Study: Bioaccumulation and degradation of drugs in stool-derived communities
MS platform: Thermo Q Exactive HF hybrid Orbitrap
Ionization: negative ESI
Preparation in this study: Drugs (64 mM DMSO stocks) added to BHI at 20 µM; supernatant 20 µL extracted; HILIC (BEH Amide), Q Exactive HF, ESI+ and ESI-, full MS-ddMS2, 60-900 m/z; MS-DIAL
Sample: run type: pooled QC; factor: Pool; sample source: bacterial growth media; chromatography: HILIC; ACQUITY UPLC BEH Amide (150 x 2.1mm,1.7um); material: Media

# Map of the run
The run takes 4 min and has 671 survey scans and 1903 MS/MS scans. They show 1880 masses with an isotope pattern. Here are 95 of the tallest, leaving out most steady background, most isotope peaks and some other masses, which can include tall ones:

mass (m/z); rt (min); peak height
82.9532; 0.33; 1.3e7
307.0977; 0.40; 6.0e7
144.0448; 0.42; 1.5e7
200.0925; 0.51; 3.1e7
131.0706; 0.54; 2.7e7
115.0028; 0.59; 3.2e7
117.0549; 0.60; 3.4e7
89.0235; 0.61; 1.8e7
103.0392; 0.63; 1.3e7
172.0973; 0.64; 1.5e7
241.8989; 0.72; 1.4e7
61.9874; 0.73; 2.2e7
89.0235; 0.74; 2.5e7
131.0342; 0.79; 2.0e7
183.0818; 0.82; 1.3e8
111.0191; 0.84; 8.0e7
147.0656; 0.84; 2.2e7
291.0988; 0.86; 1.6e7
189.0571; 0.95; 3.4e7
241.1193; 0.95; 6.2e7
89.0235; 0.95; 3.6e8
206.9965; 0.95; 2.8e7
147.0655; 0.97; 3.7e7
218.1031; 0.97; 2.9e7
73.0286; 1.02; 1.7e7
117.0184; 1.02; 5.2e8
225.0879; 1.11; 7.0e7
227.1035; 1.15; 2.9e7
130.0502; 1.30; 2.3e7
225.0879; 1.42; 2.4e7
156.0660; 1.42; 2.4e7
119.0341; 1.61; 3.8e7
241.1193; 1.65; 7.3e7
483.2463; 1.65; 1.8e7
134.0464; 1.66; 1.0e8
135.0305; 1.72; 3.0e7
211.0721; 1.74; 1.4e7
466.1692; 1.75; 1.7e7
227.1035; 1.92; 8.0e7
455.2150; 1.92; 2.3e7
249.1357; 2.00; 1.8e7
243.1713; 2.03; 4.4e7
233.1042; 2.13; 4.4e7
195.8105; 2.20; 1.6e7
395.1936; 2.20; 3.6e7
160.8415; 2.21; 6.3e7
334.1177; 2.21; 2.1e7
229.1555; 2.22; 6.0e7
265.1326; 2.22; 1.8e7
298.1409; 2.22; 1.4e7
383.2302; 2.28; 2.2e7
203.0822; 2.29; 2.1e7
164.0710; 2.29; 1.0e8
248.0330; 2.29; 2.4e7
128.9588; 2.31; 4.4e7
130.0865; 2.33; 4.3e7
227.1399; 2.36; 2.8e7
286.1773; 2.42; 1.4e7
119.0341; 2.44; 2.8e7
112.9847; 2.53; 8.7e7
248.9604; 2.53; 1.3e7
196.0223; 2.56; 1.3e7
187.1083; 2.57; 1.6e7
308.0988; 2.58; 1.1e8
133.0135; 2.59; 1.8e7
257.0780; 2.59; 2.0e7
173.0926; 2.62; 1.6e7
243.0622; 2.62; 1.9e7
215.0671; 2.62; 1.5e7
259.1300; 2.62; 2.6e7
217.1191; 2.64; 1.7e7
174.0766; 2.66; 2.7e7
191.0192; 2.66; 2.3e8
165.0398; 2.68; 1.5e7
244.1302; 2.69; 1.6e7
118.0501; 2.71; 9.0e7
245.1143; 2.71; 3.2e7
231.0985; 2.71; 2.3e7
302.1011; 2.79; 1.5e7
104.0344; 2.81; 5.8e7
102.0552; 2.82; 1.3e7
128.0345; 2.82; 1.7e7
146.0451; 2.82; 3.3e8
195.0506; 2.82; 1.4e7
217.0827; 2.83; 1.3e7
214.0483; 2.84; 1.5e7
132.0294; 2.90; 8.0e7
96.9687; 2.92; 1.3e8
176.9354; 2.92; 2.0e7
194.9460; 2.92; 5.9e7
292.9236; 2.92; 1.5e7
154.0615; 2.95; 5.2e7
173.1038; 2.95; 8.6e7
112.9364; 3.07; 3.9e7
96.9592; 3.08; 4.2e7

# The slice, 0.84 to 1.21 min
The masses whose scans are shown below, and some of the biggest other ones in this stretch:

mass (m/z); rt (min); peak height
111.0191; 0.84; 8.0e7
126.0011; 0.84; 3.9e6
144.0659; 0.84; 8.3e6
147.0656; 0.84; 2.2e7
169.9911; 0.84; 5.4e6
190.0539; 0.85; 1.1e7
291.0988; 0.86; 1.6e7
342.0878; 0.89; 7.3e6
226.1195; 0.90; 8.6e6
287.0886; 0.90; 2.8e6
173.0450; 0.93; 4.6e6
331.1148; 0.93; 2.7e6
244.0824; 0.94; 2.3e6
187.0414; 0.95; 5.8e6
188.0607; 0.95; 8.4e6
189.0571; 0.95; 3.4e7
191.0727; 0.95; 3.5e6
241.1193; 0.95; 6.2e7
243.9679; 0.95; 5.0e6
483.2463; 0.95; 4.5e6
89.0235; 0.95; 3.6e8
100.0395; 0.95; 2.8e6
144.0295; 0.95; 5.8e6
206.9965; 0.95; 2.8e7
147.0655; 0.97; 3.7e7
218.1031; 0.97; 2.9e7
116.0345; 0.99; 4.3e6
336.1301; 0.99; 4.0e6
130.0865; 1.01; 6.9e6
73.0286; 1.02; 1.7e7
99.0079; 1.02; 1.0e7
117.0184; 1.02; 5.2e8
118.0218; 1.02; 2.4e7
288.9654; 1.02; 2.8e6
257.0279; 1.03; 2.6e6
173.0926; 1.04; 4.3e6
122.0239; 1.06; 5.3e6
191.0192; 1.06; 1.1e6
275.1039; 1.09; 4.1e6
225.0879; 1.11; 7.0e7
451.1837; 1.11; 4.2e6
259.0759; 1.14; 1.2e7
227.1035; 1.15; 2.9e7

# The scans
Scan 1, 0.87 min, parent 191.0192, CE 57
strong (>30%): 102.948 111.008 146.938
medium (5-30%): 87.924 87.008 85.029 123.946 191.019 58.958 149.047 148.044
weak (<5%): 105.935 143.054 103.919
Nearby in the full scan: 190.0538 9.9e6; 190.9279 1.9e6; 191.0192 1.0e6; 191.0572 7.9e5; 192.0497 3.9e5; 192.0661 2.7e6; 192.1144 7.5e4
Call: [M-H]- of C6H8O7, probably Citric acid, O=C(O)CC(O)(CC(=O)O)C(=O)O. Much of the strong signal is not assigned to this ion. The spectrum may be mixed.

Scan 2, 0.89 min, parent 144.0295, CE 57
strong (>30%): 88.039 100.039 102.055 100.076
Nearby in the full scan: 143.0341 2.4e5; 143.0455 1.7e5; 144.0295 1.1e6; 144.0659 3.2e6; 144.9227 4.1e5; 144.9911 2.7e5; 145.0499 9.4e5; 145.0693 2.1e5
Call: Best ion formula, uncertain: C5H6NO4-. The spectrum may be mixed.
Annotated peaks:
88.039 C3H6NO2- loss of C2O2
100.039 C4H6NO2- loss of CO2
Possible structures for C5H7NO4 [M-H]- (probability):
49% 2-(oxaldehydoylamino)propanoic acid, CC(NC(=O)C=O)C(=O)O
51% something else

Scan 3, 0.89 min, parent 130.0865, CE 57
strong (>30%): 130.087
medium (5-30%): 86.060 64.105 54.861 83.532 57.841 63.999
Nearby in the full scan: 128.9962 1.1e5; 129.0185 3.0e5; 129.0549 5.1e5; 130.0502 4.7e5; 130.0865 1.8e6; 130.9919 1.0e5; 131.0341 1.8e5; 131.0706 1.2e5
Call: The ion is C6H12NO2-. This scan alone may not settle the call.

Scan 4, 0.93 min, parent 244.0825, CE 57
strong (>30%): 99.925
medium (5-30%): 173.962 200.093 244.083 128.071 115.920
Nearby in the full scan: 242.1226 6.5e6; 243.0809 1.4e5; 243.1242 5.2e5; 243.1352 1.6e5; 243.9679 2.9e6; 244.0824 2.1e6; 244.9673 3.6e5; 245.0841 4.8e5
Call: Best ion formula, uncertain: C10H14NO6-. Much of the strong signal is not assigned to this ion. The spectrum may be mixed.

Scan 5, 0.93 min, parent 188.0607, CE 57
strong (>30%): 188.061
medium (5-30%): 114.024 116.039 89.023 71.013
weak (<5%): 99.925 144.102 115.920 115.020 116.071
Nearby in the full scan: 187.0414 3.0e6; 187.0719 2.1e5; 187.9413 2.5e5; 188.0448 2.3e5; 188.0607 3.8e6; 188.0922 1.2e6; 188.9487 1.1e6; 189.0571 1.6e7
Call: No confident formula. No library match.

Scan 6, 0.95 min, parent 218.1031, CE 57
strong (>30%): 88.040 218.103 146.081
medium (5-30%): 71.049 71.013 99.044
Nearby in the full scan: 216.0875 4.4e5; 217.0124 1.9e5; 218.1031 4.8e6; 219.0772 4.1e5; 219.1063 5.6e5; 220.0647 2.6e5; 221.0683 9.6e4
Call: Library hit: pantothenic acid; C9H17NO5; [M-H]-; CC(C)(CO)C(O)C(=O)NCCC(=O)O. No standard was run, so an isomer is possible.
Annotated peaks:
71.013 C3H3O2-
71.049 C4H7O- (*C(C)(C)CO)
88.040 C3H6NO2-
99.044 C5H7O2-
146.081 C6H12NO3- (*NC(=O)C(O)C(C)(C)CO)
218.103 C9H16NO5- precursor

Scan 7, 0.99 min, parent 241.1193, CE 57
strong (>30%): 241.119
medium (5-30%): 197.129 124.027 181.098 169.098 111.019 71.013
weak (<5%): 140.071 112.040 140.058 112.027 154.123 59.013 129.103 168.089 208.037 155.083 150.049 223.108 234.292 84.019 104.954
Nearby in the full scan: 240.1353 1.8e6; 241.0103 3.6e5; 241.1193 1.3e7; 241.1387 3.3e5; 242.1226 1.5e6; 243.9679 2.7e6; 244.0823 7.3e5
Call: The ion is C11H17N2O4-.
Annotated peaks:
59.013 C2H3O2-
71.013 C3H3O2-
111.019 C4H3N2O2-
112.027 C4H4N2O2-•
112.040 C5H6NO2-
124.027 C5H4N2O2-•
129.103 C6H13N2O-
140.058 C6H8N2O2-•
140.071 C7H10NO2-
154.123 C9H16NO- loss of C2HNO3
168.089 C8H12N2O2-•
169.098 C8H13N2O2- loss of C3H4O2
181.098 C9H13N2O2- loss of C2H4O2
197.129 C10H17N2O2- loss of CO2
223.108 C11H15N2O3- loss of H2O
241.119 C11H17N2O4- precursor

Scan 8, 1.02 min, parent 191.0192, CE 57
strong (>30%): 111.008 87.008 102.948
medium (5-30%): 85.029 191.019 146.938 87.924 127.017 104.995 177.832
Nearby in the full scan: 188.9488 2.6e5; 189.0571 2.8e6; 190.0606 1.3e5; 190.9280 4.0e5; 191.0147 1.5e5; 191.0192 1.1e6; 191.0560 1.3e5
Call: C6H8O7, seen as [M-H]-. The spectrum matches Citric acid, O=C(O)C(O)(CC(=O)O)CC(=O)O (MSI level 2).
Annotated peaks:
85.029 C4H5O2-
87.008 C3H3O3-
111.008 C5H3O3- loss of CH4O4
191.019 C6H7O7- precursor

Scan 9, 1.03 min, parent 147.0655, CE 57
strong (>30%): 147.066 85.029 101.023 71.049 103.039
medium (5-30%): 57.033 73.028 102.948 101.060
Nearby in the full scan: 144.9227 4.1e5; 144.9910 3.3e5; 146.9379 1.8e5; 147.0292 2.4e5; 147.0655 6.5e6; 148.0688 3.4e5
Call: The ion is C6H11O4-.
Annotated peaks:
57.033 C3H5O- loss of C3H6O3
71.049 C4H7O- loss of C2H4O3
73.028 C3H5O2- loss of C3H6O2
85.029 C4H5O2- loss of C2H6O2
101.023 C4H5O3- loss of C2H6O
101.060 C5H9O2- loss of CH2O2
103.039 C4H7O3- loss of C2H4O
147.066 C6H11O4- precursor

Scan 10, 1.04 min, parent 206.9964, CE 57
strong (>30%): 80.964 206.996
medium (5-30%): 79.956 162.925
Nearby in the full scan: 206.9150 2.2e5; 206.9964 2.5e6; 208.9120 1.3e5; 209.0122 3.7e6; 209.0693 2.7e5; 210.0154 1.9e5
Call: Ion C6H7O6S-, likely [M-H]- of C6H8O6S; structure open.
Annotated peaks:
80.964 HO3S-
206.996 C6H7O6S- precursor
Possible structures for C6H8O6S [M-H]- (probability):
10% 2-(2,5-dioxooxolan-3-yl)ethanesulfonic acid, O=C1CC(CCS(=O)(=O)O)C(=O)O1
6% hydroxy-[5-(hydroxymethyl)furan-2-yl]methanesulfonic acid, O=S(=O)(O)C(O)c1ccc(CO)o1
84% something else

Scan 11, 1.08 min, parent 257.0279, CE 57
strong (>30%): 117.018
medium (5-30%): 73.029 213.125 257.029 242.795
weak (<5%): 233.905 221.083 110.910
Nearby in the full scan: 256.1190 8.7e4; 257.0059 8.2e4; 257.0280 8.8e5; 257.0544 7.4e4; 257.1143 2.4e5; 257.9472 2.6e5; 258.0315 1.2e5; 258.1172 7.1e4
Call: Best ion formula, uncertain: C10H9O8-.
Annotated peaks:
73.029 C3H5O2-
117.018 C4H5O4-
257.029 C10H9O8- precursor

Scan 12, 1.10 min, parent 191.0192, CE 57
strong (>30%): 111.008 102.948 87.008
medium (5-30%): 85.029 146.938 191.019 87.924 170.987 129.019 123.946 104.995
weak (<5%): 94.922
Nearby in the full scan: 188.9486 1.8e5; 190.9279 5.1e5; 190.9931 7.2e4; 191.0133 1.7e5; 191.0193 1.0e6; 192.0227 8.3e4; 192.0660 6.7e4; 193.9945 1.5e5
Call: Level 2: Citric acid | C6H8O7 | [M-H]- | O=C(O)CC(O)(CC(=O)O)C(=O)O.
Annotated peaks:
85.029 C4H5O2-
87.008 C3H3O3-
111.008 C5H3O3- loss of CH4O4
129.019 C5H5O4- loss of CH2O3
191.019 C6H7O7- precursor

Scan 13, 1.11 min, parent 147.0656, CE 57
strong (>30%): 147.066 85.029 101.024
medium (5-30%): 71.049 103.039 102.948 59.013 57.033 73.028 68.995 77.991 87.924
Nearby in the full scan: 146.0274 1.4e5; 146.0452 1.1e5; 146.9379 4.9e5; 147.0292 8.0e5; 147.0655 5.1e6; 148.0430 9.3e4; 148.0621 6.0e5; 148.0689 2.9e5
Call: Best ion formula, uncertain: C6H11O4-.
Annotated peaks:
57.033 C3H5O- loss of C3H6O3
59.013 C2H3O2- loss of C4H8O2
71.049 C4H7O- loss of C2H4O3
73.028 C3H5O2- loss of C3H6O2
85.029 C4H5O2- loss of C2H6O2
101.024 C4H5O3- loss of C2H6O
103.039 C4H7O3- loss of C2H4O
147.066 C6H11O4- precursor

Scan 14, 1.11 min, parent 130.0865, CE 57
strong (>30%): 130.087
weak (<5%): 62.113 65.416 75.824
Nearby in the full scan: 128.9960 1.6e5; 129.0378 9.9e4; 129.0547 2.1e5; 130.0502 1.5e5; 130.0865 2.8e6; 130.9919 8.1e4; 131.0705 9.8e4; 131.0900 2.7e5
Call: Best ion formula, uncertain: C6H12NO2-. This scan alone may not settle the call.

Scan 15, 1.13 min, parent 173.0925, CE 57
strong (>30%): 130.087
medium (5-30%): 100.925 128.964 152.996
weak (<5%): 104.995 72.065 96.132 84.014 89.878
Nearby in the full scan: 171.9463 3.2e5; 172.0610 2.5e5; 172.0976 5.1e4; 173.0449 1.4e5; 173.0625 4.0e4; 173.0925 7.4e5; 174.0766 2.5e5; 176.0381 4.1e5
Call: Ion C7H13N2O3-, likely [M-H]- of C7H14N2O3; structure open.
Annotated peaks:
130.087 C6H12NO2- loss of HNCO

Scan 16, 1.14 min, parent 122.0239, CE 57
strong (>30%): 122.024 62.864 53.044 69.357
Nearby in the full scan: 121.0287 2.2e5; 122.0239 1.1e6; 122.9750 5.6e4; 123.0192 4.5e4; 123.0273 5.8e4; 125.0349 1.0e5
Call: Best ion formula, uncertain: C6H4NO2-. This scan alone may not settle the call. Much of the strong signal is not assigned to this ion.

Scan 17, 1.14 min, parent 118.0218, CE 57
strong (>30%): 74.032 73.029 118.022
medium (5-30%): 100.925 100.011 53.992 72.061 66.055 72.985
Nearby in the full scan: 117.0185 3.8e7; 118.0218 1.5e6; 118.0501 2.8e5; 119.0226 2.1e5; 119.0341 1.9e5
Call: Best ion formula, uncertain: C4H5O4-. What was isolated is the M+1 isotope of that ion.

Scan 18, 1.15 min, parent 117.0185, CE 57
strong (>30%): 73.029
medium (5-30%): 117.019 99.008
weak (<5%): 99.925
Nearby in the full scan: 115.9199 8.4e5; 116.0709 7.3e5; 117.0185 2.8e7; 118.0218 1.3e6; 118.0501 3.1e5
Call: [M-H]- of C4H6O4, probably Succinic acid, O=C(O)CCC(=O)O.
Annotated peaks:
73.029 C3H5O2- loss of CO2
99.008 C4H3O3- loss of H2O
117.019 C4H5O4- precursor
Possible structures for C4H6O4 [M-H]- (probability):
72% Succinic acid, O=C(O)CCC(=O)O
28% something else

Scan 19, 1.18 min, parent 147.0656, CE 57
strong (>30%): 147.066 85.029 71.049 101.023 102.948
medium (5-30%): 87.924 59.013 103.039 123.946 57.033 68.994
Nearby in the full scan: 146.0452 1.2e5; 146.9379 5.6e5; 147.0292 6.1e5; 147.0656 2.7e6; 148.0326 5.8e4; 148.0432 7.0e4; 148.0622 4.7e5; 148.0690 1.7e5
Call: Best ion formula, uncertain: C6H11O4-.
Annotated peaks:
57.033 C3H5O- loss of C3H6O3
59.013 C2H3O2- loss of C4H8O2
71.049 C4H7O- loss of C2H4O3
85.029 C4H5O2- loss of C2H6O2
101.023 C4H5O3- loss of C2H6O
103.039 C4H7O3- loss of C2H4O
147.066 C6H11O4- precursor

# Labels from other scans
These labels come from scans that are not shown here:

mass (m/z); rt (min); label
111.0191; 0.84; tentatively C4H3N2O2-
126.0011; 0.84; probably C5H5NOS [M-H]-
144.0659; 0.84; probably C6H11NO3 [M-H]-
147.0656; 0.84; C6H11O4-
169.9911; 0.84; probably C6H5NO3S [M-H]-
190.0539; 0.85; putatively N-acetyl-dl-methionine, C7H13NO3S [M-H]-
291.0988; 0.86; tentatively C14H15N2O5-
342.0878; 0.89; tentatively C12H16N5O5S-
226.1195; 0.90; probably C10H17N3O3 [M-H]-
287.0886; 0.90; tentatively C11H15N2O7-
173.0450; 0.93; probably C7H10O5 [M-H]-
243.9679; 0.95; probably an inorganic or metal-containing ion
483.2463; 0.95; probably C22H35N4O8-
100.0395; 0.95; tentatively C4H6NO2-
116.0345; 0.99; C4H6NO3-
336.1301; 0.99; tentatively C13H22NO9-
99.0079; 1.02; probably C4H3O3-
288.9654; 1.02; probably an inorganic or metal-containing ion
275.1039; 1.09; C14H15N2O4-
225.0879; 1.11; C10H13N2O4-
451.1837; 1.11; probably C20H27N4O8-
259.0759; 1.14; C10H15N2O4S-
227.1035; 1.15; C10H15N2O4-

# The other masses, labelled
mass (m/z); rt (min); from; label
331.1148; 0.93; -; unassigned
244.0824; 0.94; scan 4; tentatively C10H14NO6- (the spectrum may be mixed)
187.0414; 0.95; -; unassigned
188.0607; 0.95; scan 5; unassigned
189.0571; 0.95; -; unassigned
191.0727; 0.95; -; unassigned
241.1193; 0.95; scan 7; C11H17N2O4-
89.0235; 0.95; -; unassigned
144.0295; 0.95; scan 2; tentatively C5H6NO4- (the spectrum may be mixed)
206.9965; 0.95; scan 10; probably C6H8O6S [M-H]-
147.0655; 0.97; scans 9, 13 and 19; C6H11O4-
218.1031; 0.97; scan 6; putatively pantothenic acid, C9H17NO5 [M-H]-
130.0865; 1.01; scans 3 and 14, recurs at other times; probably C6H12NO2- (perhaps background, or a peak's tail)
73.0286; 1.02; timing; probably an in-source fragment of the molecule that gives 117.0184 (likely Succinic acid)
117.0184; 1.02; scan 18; likely Succinic acid, C4H6O4 [M-H]-
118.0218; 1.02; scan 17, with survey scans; probably an isotope peak of 117.0184
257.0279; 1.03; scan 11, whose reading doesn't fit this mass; unassigned
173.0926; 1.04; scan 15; probably C7H14N2O3 [M-H]-
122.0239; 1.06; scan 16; tentatively C6H4NO2- (the spectrum may be mixed)
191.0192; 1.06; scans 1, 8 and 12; likely Citric acid, C6H8O7 [M-H]- (the spectrum may be mixed)

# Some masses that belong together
- At 1.02 min, 2 masses probably come from one molecule, likely Succinic acid (C4H6O4): 117.0184 [M-H]- and 73.0286 fragment.